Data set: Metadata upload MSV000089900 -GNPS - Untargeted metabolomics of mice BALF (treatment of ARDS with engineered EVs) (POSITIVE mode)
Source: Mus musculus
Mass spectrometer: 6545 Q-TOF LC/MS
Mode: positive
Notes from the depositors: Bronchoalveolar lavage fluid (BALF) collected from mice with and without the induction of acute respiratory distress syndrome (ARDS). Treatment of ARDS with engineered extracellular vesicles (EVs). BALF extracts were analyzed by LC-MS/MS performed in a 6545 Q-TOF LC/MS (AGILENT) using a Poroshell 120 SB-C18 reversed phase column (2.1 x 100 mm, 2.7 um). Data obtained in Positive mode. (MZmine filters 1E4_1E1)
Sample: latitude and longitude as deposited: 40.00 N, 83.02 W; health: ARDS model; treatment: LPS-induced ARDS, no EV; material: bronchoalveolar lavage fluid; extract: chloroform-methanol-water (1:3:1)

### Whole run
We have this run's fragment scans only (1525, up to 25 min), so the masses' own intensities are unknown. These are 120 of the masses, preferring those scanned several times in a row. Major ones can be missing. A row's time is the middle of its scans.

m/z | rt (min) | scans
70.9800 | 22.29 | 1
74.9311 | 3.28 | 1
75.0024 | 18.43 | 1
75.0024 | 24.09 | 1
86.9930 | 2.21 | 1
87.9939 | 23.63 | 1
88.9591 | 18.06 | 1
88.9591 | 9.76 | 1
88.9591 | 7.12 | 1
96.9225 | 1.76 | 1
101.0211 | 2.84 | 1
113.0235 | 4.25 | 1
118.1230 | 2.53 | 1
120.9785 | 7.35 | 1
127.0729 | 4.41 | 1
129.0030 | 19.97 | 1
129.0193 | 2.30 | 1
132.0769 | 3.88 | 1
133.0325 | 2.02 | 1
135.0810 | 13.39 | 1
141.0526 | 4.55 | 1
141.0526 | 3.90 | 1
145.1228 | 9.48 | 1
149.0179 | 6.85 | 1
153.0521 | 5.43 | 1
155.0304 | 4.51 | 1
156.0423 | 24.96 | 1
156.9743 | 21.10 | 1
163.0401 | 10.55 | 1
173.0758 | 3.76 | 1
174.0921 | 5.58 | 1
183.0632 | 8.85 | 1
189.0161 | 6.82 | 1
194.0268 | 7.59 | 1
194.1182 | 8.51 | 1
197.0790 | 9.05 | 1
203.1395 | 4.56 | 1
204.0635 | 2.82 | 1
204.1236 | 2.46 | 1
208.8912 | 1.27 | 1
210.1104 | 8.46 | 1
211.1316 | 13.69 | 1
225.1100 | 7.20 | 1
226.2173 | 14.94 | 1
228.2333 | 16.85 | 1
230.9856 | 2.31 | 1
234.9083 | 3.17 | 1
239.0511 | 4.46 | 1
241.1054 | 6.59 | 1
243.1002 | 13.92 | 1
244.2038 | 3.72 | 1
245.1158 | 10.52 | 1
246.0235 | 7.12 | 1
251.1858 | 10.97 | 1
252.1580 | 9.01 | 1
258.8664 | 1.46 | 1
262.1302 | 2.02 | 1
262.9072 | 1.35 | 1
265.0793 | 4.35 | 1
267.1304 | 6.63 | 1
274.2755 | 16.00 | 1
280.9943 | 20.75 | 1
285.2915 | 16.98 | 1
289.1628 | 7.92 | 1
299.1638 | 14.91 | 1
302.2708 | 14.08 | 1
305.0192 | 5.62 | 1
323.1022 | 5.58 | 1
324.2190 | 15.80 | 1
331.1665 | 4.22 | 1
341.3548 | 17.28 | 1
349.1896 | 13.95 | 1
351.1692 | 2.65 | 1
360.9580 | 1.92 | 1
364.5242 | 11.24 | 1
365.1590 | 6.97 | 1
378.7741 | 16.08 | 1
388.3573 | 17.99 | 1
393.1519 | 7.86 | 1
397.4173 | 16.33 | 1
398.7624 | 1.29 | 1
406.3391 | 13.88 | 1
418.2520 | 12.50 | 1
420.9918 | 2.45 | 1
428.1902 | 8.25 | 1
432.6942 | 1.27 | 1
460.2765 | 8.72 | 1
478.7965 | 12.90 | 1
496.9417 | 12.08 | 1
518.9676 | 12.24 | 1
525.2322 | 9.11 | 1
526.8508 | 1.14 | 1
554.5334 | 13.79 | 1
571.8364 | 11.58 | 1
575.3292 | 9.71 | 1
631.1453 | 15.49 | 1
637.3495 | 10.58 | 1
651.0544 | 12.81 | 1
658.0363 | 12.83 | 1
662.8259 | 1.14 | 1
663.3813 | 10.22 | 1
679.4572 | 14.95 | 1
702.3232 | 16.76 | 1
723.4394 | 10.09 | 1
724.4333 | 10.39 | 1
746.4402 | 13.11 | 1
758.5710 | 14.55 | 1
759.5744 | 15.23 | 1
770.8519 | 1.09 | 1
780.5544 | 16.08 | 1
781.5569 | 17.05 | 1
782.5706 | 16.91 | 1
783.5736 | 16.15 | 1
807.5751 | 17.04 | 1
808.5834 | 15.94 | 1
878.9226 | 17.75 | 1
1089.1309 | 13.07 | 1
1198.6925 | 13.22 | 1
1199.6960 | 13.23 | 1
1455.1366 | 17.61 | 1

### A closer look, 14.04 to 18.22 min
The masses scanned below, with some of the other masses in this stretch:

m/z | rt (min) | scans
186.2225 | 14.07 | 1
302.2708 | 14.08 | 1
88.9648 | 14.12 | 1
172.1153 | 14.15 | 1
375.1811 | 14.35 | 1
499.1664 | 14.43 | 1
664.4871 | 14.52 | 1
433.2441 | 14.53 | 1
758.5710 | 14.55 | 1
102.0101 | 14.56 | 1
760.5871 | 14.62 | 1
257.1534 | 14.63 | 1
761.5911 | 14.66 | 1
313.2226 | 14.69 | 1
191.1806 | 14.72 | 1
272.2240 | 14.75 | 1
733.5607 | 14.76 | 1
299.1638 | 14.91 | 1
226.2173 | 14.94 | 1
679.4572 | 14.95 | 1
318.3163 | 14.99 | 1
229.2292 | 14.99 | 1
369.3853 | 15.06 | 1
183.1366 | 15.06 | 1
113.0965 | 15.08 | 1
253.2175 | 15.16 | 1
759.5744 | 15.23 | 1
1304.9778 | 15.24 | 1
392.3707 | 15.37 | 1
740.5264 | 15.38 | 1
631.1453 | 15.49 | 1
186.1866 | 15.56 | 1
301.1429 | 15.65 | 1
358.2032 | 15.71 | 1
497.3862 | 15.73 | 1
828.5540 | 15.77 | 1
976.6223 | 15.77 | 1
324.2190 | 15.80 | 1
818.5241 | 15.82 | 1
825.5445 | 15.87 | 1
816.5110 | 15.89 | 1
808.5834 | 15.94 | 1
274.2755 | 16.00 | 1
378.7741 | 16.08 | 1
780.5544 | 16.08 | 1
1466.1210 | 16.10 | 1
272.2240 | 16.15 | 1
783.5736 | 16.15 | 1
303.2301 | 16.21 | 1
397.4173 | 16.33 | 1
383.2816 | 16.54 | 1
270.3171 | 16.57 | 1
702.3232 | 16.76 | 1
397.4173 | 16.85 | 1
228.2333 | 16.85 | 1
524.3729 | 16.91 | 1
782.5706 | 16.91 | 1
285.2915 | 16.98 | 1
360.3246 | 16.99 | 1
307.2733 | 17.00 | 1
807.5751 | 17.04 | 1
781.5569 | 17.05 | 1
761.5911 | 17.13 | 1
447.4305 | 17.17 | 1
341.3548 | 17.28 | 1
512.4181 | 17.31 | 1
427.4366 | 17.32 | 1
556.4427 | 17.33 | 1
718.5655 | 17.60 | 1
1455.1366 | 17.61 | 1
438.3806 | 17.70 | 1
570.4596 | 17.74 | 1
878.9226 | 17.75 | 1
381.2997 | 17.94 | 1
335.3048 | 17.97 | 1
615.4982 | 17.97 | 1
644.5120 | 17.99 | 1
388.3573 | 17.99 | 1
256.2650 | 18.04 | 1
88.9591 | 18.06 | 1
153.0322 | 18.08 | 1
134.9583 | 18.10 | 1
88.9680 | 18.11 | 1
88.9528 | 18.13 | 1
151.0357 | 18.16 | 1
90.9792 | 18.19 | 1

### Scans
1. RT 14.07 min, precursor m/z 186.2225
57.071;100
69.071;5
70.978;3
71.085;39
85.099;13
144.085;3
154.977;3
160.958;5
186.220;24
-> The ion is C12H28N+. Confidence 1.00. Likely class: Organonitrogen compounds.
Fragment ions:
  57.071: C4H9+
  69.071: C5H9+
  71.085: C5H11+
  186.220: precursor

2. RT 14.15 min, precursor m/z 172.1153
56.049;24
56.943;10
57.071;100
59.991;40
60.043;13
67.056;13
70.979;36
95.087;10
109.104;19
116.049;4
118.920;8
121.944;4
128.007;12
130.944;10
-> No confident match or formula.

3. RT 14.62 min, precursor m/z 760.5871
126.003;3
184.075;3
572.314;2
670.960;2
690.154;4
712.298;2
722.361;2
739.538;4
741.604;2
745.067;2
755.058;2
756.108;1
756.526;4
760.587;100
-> phosphatidylcholine; PC 34:1; C42H82NO8P; [M+H]+. Only the total of carbons and double bonds is known.
Fragment ions:
  184.075: C12H10NO+
  760.587: precursor

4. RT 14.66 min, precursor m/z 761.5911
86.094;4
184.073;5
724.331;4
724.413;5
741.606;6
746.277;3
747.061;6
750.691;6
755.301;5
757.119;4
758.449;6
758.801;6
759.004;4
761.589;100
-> Best ion formula, uncertain: C42H83NO8P+. The selected precursor is its M+1 isotope peak.

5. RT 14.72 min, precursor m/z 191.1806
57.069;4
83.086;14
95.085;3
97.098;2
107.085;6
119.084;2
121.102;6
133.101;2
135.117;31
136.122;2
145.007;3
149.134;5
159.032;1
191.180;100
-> The ion is C14H23+. Confidence 1.00.
Structure candidates for C14H24O [M+H-H2O]+, most likely first:
  CC(C)=CC1(O)C2(C)CCC(C2)C1(C)C: 0.06
  2-methyl-4-(2,6,6-trimethylcyclohexen-1-yl)but-3-en-2-ol, CC1=C(C=CC(C)(C)O)C(C)(C)CCC1: 0.04
  1,2,3,3,5,6-hexamethylbicyclo[2.2.2]oct-5-en-2-ol, CC1=C(C)C2(C)CCC1C(C)(C)C2(C)O: 0.03
  none of these: 0.87
Fragment ions:
  57.069: C4H9+
  83.086: C6H11+
  95.085: C7H11+ (C7H12 lost)
  107.085: C8H11+ (C6H12 lost)
  121.102: C9H13+ (C5H10 lost)
  133.101: C10H13+ (C4H10 lost)
  135.117: C10H15+ (C4H8 lost)
  149.134: C11H17+ (C3H6 lost)
  191.180: precursor

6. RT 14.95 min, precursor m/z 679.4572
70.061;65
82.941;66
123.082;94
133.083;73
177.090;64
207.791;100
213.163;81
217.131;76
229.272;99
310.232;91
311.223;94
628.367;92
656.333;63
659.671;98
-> No confident match or formula.

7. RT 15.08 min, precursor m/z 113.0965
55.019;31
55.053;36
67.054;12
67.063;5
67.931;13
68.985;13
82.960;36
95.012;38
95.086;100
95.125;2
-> Ion C7H13O+, likely [M+H]+ of C7H12O; structure open. Confidence 0.95.
Structure candidates for C7H12O [M+H]+, most likely first:
  2-methylcyclohexanone, CC1CCCCC1=O: 0.46
  2-cyclobutyl-2-methyloxirane, CC1(C2CCC2)CO1: 0.09
  hept-4-en-2-one, CCC=CCC(C)=O: 0.06
  none of these: 0.39
Fragment ions:
  55.019: C3H3O+ (C4H10 lost)
  55.053: C4H7+ (C3H6O lost)
  67.054: C5H7+ (C2H6O lost)
  95.086: C7H11+ (H2O lost)

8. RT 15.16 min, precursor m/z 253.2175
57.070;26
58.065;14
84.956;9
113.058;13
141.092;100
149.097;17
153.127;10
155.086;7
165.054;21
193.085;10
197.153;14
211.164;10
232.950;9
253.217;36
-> Best ion formula, uncertain: C16H29O2+. Confidence 0.72.
Fragment ions:
  57.070: C4H9+
  141.092: C8H13O2+
  153.127: C10H17O+
  197.153: C12H21O2+ (C4H8 lost)
  253.217: precursor

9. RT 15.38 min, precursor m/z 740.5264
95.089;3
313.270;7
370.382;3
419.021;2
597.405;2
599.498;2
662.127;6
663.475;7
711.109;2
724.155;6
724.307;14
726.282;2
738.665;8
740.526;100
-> Best ion formula, uncertain: C41H75NO8P+.

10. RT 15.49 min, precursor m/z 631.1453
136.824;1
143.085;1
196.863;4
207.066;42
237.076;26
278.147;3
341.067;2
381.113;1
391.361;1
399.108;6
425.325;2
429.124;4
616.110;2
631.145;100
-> Ion C31H28NaO13+, likely [M+Na]+ of C31H28O13; structure open. This ion alone may not settle the call. Confidence 0.90.
Fragment ions:
  207.066: C11H11O4+
  237.076: C12H13O5+
  341.067: C18H13O7+
  399.108: C21H19O8+
  631.145: precursor

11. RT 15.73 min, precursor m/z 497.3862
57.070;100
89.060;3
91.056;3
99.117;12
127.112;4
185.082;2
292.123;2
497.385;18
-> Tentatively CCCCC(CC)C(=O)OCC(CO)(COC(=O)C(CC)CCCC)COC(=O)C(CC)CCCC or a related isomer (C29H54O7, [M+H-H2O]+). Confidence 0.51.
Structure candidates for C29H54O7 [M+H-H2O]+, most likely first:
  CCCCC(CC)C(=O)OCC(CO)(COC(=O)C(CC)CCCC)COC(=O)C(CC)CCCC: 0.30
  CCCC(CCC)C(=O)OCC(CO)(COC(=O)C(CCC)CCC)COC(=O)C(CCC)CCC (in silico): 0.05
  none of these: 0.65
Fragment ions:
  57.070: C4H9+
  99.117: C7H15+
  497.385: precursor

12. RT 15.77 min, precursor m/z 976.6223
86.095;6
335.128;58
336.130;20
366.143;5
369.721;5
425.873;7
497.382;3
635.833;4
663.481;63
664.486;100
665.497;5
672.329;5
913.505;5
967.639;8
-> Tentatively 001, RAD, COC1CC2CCC(C)C(O)(O2)C(=O)C(=O)N2CCCCC2C(=O)OC(C(C)CC2CCC(OCCO)C(OC)C2)CC(=O)C(C)C=C(C)C(O)C(OC)C(=O)C(C)CC(C)C=CC=CC=C1C or a related isomer (C53H83NO14, [M+NH4]+). The selected precursor is its M+1 isotope peak. Confidence 0.60.

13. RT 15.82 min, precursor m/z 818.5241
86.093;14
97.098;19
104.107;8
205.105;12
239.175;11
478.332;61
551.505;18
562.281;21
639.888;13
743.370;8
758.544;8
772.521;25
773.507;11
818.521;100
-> Unassigned.

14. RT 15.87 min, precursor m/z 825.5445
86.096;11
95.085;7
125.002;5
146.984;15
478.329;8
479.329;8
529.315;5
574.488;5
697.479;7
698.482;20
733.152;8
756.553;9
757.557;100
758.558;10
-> Unknown.

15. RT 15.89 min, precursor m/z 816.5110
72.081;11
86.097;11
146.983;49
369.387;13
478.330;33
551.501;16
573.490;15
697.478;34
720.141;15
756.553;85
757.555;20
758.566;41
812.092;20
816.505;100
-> Unknown.

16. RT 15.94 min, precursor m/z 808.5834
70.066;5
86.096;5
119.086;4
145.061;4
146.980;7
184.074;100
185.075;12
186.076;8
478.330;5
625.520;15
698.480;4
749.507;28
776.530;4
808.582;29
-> Best ion formula, uncertain: C44H84NNaO8P+. This ion alone may not settle the call. Confidence 0.60.
Fragment ions:
  70.066: C4H8N+
  86.096: C5H12N+
  478.330: C24H49NO6P+
  625.520: C41H69O4+
  808.582: precursor

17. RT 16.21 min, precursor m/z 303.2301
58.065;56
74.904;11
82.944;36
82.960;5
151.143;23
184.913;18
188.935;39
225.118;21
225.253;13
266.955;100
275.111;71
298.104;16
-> The ion is C18H32NaO2+. This ion alone may not settle the call.

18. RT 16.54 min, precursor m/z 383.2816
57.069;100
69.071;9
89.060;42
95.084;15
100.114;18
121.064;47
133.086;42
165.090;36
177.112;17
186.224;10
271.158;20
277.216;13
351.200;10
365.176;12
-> No annotation.

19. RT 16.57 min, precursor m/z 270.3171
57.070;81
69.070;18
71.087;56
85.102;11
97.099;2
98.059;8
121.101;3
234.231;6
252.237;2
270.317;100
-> Best ion formula, uncertain: C18H40N+. May be an in-source fragment. Confidence 0.54.
Fragment ions:
  57.070: C4H9+
  69.070: C5H9+
  270.317: precursor

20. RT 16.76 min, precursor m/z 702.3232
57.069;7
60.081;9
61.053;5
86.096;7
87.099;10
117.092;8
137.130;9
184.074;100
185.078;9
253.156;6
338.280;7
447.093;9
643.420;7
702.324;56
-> Unknown.

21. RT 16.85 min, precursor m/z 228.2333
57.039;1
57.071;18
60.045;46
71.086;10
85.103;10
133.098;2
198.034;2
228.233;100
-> Ion C14H30NO+, likely [M+H]+ of C14H29NO; structure open. Confidence 0.92.
Structure candidates for C14H29NO [M+H]+, most likely first:
  N-dodecylacetamide, CCCCCCCCCCCCNC(C)=O: 0.48
  none of these: 0.52
Fragment ions:
  57.071: C4H9+
  60.045: C2H6NO+
  71.086: C5H11+
  228.233: precursor

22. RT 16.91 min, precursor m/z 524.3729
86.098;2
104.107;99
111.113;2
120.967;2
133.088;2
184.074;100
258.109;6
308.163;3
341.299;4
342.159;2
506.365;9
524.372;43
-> Fragments are those of a lysophosphatidylcholine. Mass fits LPC 18:0, C26H54NO7P, as [M+H]+. The spectrum gives chain length, not branching or attachment site.
Fragment ions:
  104.107: C5H14NO+
  184.074: C5H15NO4P+
  524.372: precursor

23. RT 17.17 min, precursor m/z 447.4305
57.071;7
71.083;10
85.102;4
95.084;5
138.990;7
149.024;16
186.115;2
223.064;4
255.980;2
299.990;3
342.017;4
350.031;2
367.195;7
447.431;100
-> The ion is C27H56N2NaO+. This ion alone may not settle the call.

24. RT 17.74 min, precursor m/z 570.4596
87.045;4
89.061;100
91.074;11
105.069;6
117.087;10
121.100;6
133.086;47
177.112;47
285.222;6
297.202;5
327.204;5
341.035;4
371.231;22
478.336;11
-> Best ion formula, uncertain: C29H64NO9+. The call may need more than this one scan. Confidence 0.82.
Structure candidates for C29H60O9 [M+NH4]+, most likely first:
  CCCCCCCCCCCCCOCCOCCOCCOCCOCCOCCOCCOCCO: 0.15
  none of these: 0.85
Fragment ions:
  89.061: C4H9O2+
  133.086: C6H13O3+
  177.112: C8H17O4+
  285.222: C20H29O+

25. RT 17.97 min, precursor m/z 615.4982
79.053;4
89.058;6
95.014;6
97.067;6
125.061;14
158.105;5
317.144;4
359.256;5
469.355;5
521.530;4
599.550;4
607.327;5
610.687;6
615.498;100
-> No confident match or formula.

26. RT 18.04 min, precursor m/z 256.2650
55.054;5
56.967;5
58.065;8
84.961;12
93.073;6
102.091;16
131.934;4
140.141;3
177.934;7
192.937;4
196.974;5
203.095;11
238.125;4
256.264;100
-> Best ion formula, uncertain: C16H34NO+. A better scan would help confirm this.

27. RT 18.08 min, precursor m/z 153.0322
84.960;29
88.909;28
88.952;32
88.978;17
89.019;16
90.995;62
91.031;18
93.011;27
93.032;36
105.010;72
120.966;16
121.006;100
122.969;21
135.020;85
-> Best ion formula, uncertain: C4H10O4P+. Confidence 0.68.
Fragment ions:
  121.006: C3H6O3P+ (CH4O lost)
  135.020: C4H8O3P+ (H2O lost)

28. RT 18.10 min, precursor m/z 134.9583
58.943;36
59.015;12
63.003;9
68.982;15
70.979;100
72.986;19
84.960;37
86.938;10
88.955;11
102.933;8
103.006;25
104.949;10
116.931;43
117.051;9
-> Likely inorganic or metal-containing ion. Confidence 0.80.

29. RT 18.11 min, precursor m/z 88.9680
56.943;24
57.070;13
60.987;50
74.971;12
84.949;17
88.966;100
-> Likely inorganic or metal-containing ion. Confidence 0.65.

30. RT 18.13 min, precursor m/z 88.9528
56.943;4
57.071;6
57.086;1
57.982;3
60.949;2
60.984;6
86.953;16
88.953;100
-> Likely inorganic or metal-containing ion. Confidence 0.80.

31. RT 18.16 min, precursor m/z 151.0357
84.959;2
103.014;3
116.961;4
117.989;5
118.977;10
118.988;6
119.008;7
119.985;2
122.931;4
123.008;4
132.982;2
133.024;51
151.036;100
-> Ion C3H7N2O5+, likely [M+H]+ of C3H6N2O5; structure open. A better scan would help confirm this. Confidence 0.71.
Fragment ions:
  103.014: C2H3N2O3+ (CH4O2 lost)
  133.024: C3H5N2O4+ (H2O lost)
  151.036: precursor

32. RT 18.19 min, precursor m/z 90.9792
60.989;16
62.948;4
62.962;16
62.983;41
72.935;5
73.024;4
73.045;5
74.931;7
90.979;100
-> Likely inorganic or metal-containing ion. Confidence 0.65.

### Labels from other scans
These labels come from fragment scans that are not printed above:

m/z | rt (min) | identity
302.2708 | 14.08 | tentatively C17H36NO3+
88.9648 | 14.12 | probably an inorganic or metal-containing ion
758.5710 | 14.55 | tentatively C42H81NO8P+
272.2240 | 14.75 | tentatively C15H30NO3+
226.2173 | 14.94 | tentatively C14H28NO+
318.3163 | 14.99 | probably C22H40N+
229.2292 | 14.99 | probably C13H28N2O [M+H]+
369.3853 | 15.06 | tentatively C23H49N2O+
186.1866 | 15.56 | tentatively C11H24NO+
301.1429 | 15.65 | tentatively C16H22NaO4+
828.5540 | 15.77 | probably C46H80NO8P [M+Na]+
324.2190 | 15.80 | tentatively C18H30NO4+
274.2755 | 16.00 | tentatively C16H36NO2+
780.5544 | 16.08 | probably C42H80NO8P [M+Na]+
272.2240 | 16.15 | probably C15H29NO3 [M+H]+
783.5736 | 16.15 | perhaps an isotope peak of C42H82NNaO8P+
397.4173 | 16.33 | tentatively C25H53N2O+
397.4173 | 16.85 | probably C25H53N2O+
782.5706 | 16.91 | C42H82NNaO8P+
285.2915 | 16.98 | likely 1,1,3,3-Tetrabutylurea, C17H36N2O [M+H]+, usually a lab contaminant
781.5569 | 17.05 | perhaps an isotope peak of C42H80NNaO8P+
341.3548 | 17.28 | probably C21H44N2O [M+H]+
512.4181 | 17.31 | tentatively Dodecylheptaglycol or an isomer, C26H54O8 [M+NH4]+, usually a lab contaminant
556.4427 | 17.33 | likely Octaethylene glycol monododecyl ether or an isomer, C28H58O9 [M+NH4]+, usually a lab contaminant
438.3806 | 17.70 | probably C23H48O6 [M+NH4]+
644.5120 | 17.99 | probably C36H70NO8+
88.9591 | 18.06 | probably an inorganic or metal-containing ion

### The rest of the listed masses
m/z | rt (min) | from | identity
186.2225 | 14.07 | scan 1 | C12H28N+
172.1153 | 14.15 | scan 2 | unlabelled
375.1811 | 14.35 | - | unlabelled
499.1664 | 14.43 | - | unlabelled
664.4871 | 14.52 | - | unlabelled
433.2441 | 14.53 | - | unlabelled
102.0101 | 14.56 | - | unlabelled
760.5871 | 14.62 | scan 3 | PC 34:1, C42H82NO8P [M+H]+
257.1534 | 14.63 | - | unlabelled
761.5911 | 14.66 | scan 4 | perhaps an isotope peak of C42H83NO8P+
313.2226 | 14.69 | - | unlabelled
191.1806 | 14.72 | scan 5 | C14H23+
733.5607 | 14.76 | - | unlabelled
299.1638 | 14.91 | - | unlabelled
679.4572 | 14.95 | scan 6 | unlabelled
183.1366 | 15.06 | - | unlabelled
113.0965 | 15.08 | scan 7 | probably C7H12O [M+H]+
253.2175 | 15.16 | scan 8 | tentatively C16H29O2+
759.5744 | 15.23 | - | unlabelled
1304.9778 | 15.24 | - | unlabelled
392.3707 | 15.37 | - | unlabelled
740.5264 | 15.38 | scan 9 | tentatively C41H75NO8P+
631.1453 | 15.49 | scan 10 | probably C31H28O13 [M+Na]+
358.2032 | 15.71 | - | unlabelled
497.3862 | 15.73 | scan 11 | tentatively CCCCC(CC)C(=O)OCC(CO)(COC(=O)C(CC)CCCC)COC(=O)C(CC)CCCC or an isomer, C29H54O7 [M+H-H2O]+, usually a lab contaminant
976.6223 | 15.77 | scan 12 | perhaps an isotope peak of C53H87N2O14+
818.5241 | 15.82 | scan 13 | unlabelled
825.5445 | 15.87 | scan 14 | unlabelled
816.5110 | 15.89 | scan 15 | unlabelled
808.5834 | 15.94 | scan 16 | tentatively C44H84NNaO8P+
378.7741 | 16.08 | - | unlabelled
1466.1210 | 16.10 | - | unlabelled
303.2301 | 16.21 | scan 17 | probably C18H32NaO2+
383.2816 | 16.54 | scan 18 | unlabelled
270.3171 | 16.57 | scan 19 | tentatively C18H40N+
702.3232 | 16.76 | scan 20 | unlabelled
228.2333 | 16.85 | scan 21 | probably C14H29NO [M+H]+
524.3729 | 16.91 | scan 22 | LPC 18:0, C26H54NO7P [M+H]+
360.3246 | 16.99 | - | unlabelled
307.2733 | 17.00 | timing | probably [M+Na]+ of the molecule that gives 285.2915 (likely 1,1,3,3-Tetrabutylurea), usually a lab contaminant
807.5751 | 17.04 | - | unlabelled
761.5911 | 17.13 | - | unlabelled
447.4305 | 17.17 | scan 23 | probably C27H56N2NaO+
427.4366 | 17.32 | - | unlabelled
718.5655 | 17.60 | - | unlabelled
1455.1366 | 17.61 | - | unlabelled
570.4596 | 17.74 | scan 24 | tentatively C29H64NO9+
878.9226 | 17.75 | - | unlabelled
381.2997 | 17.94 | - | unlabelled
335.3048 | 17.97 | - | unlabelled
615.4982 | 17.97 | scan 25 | unlabelled
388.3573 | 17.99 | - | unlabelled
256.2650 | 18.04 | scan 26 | tentatively C16H34NO+
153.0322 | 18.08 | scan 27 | tentatively C4H10O4P+
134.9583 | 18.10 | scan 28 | probably an inorganic or metal-containing ion
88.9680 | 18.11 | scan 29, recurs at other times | probably an inorganic or metal-containing ion (perhaps background, or a peak's tail)
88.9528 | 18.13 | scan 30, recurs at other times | probably an inorganic or metal-containing ion (perhaps background, or a peak's tail)
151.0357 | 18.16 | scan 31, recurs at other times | probably C3H6N2O5 [M+H]+ (perhaps background, or a peak's tail)
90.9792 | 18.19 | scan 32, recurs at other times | probably an inorganic or metal-containing ion (perhaps background, or a peak's tail)

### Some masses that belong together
- At 16.98 min, 2 masses probably come from one molecule, likely 1,1,3,3-Tetrabutylurea (C17H36N2O), usually a lab contaminant: 285.2915 [M+H]+ and 307.2733 [M+Na]+.